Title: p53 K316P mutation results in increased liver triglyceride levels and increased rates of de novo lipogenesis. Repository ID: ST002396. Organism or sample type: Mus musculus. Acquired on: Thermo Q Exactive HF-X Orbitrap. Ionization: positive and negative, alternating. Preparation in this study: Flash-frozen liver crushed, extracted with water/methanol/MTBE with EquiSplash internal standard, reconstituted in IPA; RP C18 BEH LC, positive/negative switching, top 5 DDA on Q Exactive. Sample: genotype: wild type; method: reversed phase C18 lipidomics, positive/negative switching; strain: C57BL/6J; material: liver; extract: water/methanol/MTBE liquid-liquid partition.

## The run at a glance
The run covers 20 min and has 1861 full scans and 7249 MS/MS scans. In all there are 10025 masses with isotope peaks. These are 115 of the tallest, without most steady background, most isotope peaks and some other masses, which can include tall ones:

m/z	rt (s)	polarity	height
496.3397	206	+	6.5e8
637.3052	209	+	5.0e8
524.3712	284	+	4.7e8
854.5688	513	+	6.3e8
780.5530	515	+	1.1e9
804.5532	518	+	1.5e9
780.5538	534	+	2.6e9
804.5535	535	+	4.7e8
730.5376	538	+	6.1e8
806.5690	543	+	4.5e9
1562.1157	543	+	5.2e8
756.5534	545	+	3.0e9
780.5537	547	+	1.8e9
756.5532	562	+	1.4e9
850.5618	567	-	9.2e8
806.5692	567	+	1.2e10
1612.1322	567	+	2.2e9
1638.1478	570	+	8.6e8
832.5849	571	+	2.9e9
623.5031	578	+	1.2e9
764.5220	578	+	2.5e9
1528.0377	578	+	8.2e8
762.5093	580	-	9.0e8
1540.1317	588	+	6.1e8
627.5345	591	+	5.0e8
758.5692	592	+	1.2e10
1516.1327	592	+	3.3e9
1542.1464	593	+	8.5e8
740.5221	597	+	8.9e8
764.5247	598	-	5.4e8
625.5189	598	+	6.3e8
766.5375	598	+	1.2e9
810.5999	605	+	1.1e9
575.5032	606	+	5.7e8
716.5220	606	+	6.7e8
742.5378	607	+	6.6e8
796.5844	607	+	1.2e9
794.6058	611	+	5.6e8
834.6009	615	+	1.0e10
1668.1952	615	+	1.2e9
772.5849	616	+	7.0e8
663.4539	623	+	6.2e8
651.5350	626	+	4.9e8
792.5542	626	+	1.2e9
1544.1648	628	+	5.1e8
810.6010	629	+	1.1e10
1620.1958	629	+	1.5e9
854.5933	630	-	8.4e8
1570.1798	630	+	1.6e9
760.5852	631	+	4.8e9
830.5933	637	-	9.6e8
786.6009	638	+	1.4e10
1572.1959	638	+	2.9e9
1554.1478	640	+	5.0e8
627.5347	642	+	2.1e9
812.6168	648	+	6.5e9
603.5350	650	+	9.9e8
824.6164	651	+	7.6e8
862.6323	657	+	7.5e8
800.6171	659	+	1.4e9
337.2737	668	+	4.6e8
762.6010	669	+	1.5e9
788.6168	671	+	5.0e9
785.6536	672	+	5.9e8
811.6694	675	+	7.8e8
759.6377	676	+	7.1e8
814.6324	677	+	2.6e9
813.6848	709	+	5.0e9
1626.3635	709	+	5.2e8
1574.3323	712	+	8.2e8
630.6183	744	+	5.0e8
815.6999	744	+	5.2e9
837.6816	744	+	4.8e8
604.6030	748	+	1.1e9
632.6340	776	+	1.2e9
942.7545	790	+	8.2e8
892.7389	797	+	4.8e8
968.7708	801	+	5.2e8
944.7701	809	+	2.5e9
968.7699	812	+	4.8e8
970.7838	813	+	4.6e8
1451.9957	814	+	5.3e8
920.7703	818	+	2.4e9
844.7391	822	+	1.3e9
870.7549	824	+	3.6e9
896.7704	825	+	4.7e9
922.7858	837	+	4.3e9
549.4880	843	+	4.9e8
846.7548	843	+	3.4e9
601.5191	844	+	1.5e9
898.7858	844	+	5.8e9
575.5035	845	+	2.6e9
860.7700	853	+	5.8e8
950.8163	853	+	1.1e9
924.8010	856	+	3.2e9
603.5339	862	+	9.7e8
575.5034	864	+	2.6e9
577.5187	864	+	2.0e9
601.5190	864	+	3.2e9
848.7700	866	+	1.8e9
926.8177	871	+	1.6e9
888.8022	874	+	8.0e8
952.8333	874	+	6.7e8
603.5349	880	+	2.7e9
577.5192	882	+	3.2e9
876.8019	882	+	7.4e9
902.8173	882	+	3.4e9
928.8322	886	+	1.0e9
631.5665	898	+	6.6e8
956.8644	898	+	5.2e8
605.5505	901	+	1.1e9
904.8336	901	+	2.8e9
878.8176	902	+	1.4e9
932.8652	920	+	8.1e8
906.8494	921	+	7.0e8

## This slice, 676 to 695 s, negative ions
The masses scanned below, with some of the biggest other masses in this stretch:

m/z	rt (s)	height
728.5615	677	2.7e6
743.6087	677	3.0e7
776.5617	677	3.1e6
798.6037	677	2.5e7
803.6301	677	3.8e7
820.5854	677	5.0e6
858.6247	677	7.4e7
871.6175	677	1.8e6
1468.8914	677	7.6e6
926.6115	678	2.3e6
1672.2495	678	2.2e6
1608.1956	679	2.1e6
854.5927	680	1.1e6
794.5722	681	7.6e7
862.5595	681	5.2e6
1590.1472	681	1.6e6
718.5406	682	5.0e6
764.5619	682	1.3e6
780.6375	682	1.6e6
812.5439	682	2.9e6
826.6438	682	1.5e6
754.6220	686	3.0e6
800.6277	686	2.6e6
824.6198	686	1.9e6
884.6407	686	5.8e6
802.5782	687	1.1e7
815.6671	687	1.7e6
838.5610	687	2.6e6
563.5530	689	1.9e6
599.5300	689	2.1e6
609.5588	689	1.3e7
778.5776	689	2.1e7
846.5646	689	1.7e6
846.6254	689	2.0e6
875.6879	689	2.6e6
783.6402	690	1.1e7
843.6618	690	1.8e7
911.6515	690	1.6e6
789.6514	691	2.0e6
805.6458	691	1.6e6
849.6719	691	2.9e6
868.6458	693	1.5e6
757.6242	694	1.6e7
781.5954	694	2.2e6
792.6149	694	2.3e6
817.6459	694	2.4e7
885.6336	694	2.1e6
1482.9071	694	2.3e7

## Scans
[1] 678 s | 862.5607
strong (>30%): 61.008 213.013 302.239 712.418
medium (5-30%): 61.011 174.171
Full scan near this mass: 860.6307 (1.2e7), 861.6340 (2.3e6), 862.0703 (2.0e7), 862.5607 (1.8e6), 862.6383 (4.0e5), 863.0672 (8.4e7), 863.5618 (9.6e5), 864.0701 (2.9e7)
Likely the lipid PE 40:4 (C45H82NO8P, [M-H+HCOONa]-). Another ion of the same compound would help confirm this. The spectrum may be mixed.

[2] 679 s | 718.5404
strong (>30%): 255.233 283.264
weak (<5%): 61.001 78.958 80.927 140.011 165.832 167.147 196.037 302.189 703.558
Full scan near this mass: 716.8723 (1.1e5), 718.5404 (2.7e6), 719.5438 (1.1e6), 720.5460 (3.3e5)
Level 3: PE 16:0_18:0 | C39H78NO8P | [M-H]-.

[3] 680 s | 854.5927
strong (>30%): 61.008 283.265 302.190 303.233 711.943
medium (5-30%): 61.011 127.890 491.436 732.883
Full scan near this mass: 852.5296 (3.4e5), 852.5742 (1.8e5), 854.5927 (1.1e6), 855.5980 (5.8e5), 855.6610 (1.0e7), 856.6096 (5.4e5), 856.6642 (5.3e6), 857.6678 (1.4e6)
Tentative composition C47H85NO10P-. Likely class: Glycerophospholipids.

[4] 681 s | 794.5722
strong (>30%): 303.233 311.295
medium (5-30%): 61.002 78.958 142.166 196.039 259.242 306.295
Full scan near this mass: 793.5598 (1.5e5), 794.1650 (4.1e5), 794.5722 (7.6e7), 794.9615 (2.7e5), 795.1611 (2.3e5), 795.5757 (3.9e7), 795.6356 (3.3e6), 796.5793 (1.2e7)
Elutes with scan 1, and the two masses fit one molecule, C45H82NO8P, as [M-H+HCOONa]- there and [M-H]- here. Assigned ions: 311.295 C20H39O2-, 303.233 C20H31O2-, 196.039 C5H11NO5P-. PE 20:0_20:4, C45H82NO8P, [M-H]-; phosphatidylethanolamine by its class-specific fragments.

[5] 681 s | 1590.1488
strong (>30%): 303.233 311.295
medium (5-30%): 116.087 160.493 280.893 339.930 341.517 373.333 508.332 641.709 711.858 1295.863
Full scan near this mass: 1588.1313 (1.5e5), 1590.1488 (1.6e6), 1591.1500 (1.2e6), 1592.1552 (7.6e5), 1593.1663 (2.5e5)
Lipid PE 40:4 (C45H82NO8P, [2M-H]-); chains and positions are not fixed. Another ion of the same compound would help confirm this.

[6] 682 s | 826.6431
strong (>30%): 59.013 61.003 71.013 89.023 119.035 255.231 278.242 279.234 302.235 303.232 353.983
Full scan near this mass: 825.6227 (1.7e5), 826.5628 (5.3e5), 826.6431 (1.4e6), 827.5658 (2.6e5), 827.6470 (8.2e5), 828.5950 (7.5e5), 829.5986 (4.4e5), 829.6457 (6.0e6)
Tentative composition C47H88NO10-.

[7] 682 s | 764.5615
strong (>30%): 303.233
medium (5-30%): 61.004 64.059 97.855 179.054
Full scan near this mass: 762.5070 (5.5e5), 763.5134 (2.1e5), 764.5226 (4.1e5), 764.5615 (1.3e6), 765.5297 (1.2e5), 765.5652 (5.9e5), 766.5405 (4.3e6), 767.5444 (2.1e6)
Likely the lipid PC O-36:5 (C44H80NO7P, [M-H]-).

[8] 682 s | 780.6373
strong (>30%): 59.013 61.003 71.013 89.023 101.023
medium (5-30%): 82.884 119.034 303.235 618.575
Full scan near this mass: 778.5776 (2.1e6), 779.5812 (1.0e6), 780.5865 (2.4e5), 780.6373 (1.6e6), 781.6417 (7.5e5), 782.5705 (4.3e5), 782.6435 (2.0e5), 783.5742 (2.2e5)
Tentative composition C46H86NO8-. Another ion of the same compound would help confirm this.

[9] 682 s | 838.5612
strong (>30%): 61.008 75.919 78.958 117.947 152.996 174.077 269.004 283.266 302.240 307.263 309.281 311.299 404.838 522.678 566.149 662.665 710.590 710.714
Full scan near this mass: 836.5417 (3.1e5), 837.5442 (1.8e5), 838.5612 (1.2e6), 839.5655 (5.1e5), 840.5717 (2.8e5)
Fragments: 309.281 C20H37O2-, 283.266 C18H35O2-, 174.077 C7H12NO4-, 152.996 C3H6O5P-. Tentative composition C46H81NO10P-.

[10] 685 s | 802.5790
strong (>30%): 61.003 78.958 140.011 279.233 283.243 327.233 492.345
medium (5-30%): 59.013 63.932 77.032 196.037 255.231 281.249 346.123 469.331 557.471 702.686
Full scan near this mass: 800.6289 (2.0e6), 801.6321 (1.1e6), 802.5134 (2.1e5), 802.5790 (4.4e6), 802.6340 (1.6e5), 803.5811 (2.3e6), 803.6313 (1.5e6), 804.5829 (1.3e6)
Assigned ions: 346.123 C18H21NO4P-, 283.243 C21H31-, 281.249 C18H33O2-, 279.233 C18H31O2-. A weak lead: PE O-42:7, C47H82NO7P, [M-H]-.

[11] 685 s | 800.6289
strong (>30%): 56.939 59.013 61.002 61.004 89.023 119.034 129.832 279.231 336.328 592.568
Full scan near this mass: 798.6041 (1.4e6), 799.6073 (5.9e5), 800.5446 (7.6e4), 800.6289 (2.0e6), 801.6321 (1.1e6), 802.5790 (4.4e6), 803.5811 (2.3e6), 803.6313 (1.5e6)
Tentative composition C45H86NO10-. Another ion of the same compound would help confirm this.

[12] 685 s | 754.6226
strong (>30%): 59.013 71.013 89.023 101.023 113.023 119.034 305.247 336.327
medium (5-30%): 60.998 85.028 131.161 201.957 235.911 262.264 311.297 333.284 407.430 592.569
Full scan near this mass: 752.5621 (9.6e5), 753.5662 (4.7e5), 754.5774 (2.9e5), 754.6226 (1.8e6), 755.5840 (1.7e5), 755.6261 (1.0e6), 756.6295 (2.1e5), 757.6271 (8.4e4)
Assigned ions: 592.569 C38H74NO3-, 336.327 C22H42NO-, 311.297 C20H39O2-. Ion formula C44H84NO8-; adduct and structure open.

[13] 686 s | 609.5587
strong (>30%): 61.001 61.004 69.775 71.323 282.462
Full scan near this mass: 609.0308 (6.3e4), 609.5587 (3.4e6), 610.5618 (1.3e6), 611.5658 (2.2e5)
Ion formula C37H73N2O4-; adduct and structure open. Another ion of the same compound would help confirm this. Much of the strong signal is not assigned to this ion.

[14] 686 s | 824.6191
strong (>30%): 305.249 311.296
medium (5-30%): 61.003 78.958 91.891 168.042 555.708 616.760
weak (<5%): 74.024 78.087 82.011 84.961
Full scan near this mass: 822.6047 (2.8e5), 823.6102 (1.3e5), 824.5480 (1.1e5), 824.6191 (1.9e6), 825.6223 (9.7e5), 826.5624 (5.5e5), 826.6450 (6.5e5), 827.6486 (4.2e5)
Ion formula C47H87NO8P-; adduct and structure open. Another ion of the same compound would help confirm this.

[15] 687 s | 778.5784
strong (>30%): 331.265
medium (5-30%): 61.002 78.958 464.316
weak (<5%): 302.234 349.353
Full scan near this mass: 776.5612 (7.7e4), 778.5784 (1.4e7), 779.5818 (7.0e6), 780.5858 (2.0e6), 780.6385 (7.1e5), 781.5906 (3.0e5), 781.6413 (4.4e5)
A weak lead: PE O-40:5, C45H82NO7P, [M-H]-.

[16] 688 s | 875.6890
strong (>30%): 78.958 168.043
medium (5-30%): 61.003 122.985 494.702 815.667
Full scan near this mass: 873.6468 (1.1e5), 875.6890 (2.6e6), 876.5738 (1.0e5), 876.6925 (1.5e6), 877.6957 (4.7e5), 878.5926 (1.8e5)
Fragment formulas: 815.667 C46H92N2O7P-, 122.985 C2H4O4P-. Tentative composition C48H96N2O9P-.

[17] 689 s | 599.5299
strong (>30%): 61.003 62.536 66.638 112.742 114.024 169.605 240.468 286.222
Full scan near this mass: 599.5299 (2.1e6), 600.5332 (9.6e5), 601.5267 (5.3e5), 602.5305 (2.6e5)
Elutes with scan 13, and together they fit one molecule, C36H72N2O2, as [M+HCOO]- there and [M+Cl]- here. That would make the ion C36H72ClN2O2-.

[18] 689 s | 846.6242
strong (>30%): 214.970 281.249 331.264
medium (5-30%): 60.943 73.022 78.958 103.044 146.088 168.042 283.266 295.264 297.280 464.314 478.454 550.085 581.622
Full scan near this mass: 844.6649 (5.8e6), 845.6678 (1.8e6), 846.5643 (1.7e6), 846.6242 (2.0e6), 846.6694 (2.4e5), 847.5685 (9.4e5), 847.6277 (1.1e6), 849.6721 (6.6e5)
Ion formula C46H89NO10P-; adduct and structure open. This scan alone may not settle the call.

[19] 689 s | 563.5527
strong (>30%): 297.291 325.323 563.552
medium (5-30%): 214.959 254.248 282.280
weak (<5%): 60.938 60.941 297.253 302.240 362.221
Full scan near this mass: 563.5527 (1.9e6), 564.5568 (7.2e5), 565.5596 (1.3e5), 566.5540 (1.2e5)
Appears at about the same time as scan 13, and together they fit one molecule, C36H72N2O2, as [M+HCOO]- there and [M-H]- here. That would make the ion C36H71N2O2-.
Ranked candidates for C36H72N2O2 [M-H]-:
46% N-[2-(hexadecanoylamino)ethyl]octadecanamide, CCCCCCCCCCCCCCCCCC(=O)NCCNC(=O)CCCCCCCCCCCCCCC
54% something else

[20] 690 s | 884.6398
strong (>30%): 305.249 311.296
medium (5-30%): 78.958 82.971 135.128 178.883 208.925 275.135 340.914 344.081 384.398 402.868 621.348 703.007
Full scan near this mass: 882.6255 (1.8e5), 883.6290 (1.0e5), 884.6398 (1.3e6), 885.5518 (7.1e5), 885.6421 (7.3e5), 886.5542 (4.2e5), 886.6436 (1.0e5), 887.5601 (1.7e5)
Assigned ions: 311.296 C20H39O2-, 305.249 C20H33O2-. Tentative composition C49H91NO10P-.

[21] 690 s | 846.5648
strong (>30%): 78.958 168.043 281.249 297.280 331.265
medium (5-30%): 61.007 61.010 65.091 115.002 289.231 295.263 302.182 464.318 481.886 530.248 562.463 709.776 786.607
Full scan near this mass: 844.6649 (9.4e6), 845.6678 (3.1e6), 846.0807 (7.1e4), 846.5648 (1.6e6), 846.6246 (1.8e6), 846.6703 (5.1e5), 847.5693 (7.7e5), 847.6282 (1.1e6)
Elutes with scan 15, and together they fit one molecule, C45H82NO7P, as [M-H]- there and [M-H+HCOONa]- here. Lipid PE O-40:5 (C45H82NO7P, [M-H+HCOONa]-); chains and positions are not fixed. Another ion of the same compound would help confirm this.

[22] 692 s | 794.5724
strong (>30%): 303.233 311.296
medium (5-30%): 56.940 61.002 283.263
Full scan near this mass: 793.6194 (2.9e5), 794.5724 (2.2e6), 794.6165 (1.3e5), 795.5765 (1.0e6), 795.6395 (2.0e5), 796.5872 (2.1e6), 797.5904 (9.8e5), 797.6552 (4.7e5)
This mass peaks at the same time as that of scan 1, and the two masses fit one molecule, C45H82NO8P, as [M-H+HCOONa]- there and [M-H]- here. So this ion is probably C45H81NO8P-.

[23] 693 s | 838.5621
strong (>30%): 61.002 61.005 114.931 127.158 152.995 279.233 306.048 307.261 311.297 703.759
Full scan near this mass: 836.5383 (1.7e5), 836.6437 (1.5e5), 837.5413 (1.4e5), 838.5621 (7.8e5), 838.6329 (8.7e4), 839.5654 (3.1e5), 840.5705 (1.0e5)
Tentative composition C46H81NO10P-.

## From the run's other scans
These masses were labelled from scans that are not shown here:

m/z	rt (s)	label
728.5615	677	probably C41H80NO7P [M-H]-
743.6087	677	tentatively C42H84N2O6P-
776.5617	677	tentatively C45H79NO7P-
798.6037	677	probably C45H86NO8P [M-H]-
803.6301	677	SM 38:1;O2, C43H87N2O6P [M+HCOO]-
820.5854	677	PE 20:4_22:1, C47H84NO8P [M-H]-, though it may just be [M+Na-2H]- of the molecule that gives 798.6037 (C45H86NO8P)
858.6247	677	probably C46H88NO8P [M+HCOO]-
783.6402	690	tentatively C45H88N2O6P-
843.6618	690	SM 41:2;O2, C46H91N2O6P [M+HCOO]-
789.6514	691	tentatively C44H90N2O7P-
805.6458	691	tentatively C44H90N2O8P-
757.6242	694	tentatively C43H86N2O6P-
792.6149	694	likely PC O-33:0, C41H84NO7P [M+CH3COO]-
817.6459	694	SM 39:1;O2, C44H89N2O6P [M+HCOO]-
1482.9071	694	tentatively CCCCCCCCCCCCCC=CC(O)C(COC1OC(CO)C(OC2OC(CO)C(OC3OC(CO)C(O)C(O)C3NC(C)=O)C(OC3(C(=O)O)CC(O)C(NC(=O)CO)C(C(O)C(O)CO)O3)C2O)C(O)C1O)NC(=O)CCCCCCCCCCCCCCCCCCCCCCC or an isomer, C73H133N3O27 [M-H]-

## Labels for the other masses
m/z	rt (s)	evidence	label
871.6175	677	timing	probably [M+HCOO+HCOONa]- of the molecule that gives 803.6301 (SM 38:1;O2)
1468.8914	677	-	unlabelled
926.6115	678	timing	probably [M+HCOO+HCOONa]- of the molecule that gives 858.6247 (C46H88NO8P)
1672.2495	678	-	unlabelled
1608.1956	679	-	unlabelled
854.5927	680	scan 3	tentatively C47H85NO10P-
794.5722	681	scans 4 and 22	PE 20:0_20:4, C45H82NO8P [M-H]-
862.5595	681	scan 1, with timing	probably [M-H+HCOONa]- of the molecule that gives 794.5722 (PE 20:0_20:4)
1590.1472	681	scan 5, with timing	probably [2M-H]- of the molecule that gives 794.5722 (PE 20:0_20:4)
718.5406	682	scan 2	PE 16:0_18:0, C39H78NO8P [M-H]-
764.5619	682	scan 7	likely PC O-36:5, C44H80NO7P [M-H]-
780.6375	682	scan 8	tentatively C46H86NO8-
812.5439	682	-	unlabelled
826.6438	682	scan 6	tentatively C47H88NO10-
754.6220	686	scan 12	probably C44H84NO8-
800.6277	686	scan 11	tentatively C45H86NO10-
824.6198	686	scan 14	probably C47H87NO8P-
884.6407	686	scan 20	tentatively C49H91NO10P-
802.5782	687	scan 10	tentatively PE O-42:7, C47H82NO7P [M-H]-
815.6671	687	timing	probably an in-source fragment of the molecule that gives 875.6879 (tentatively C48H96N2O9P-)
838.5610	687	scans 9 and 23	tentatively C46H81NO10P-
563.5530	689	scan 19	probably C36H72N2O2 [M-H]-
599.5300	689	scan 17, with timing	probably [M+Cl]- of the molecule that gives 563.5530 (C36H72N2O2)
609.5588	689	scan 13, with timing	probably [M+HCOO]- of the molecule that gives 563.5530 (C36H72N2O2)
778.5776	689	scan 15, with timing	probably [M-H]- of the molecule that gives 846.5646 (likely PE O-40:5)
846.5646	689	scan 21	likely PE O-40:5, C45H82NO7P [M-H+HCOONa]-
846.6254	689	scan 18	probably C46H89NO10P-
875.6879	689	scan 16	tentatively C48H96N2O9P-
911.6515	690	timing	probably [M+HCOO+HCOONa]- of the molecule that gives 843.6618 (SM 41:2;O2)
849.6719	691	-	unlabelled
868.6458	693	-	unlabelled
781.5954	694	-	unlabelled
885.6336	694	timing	probably [M+HCOO+HCOONa]- of the molecule that gives 817.6459 (SM 39:1;O2)

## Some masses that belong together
- At 677 s, 2 masses probably come from one molecule, SM 38:1;O2 (C43H87N2O6P): 803.6301 [M+HCOO]- and 871.6175 [M+HCOO+HCOONa]-.
- At 677 s, 2 masses probably come from one molecule, C46H88NO8P: 858.6247 [M+HCOO]- and 926.6115 [M+HCOO+HCOONa]-.
- At 681 s, 3 masses probably come from one molecule, PE 20:0_20:4 (C45H82NO8P): 794.5722 [M-H]-, 862.5595 [M-H+HCOONa]- and 1590.1472 [2M-H]-.
- At 689 s, 2 masses probably come from one molecule, likely PE O-40:5 (C45H82NO7P): 846.5646 [M-H+HCOONa]- and 778.5776 [M-H]-.
- At 689 s, 3 masses probably come from one molecule, C36H72N2O2: 563.5530 [M-H]-, 609.5588 [M+HCOO]- and 599.5300 [M+Cl]-.
- At 690 s, 2 masses probably come from one molecule, SM 41:2;O2 (C46H91N2O6P): 843.6618 [M+HCOO]- and 911.6515 [M+HCOO+HCOONa]-.
- At 694 s, 2 masses probably come from one molecule, SM 39:1;O2 (C44H89N2O6P): 817.6459 [M+HCOO]- and 885.6336 [M+HCOO+HCOONa]-.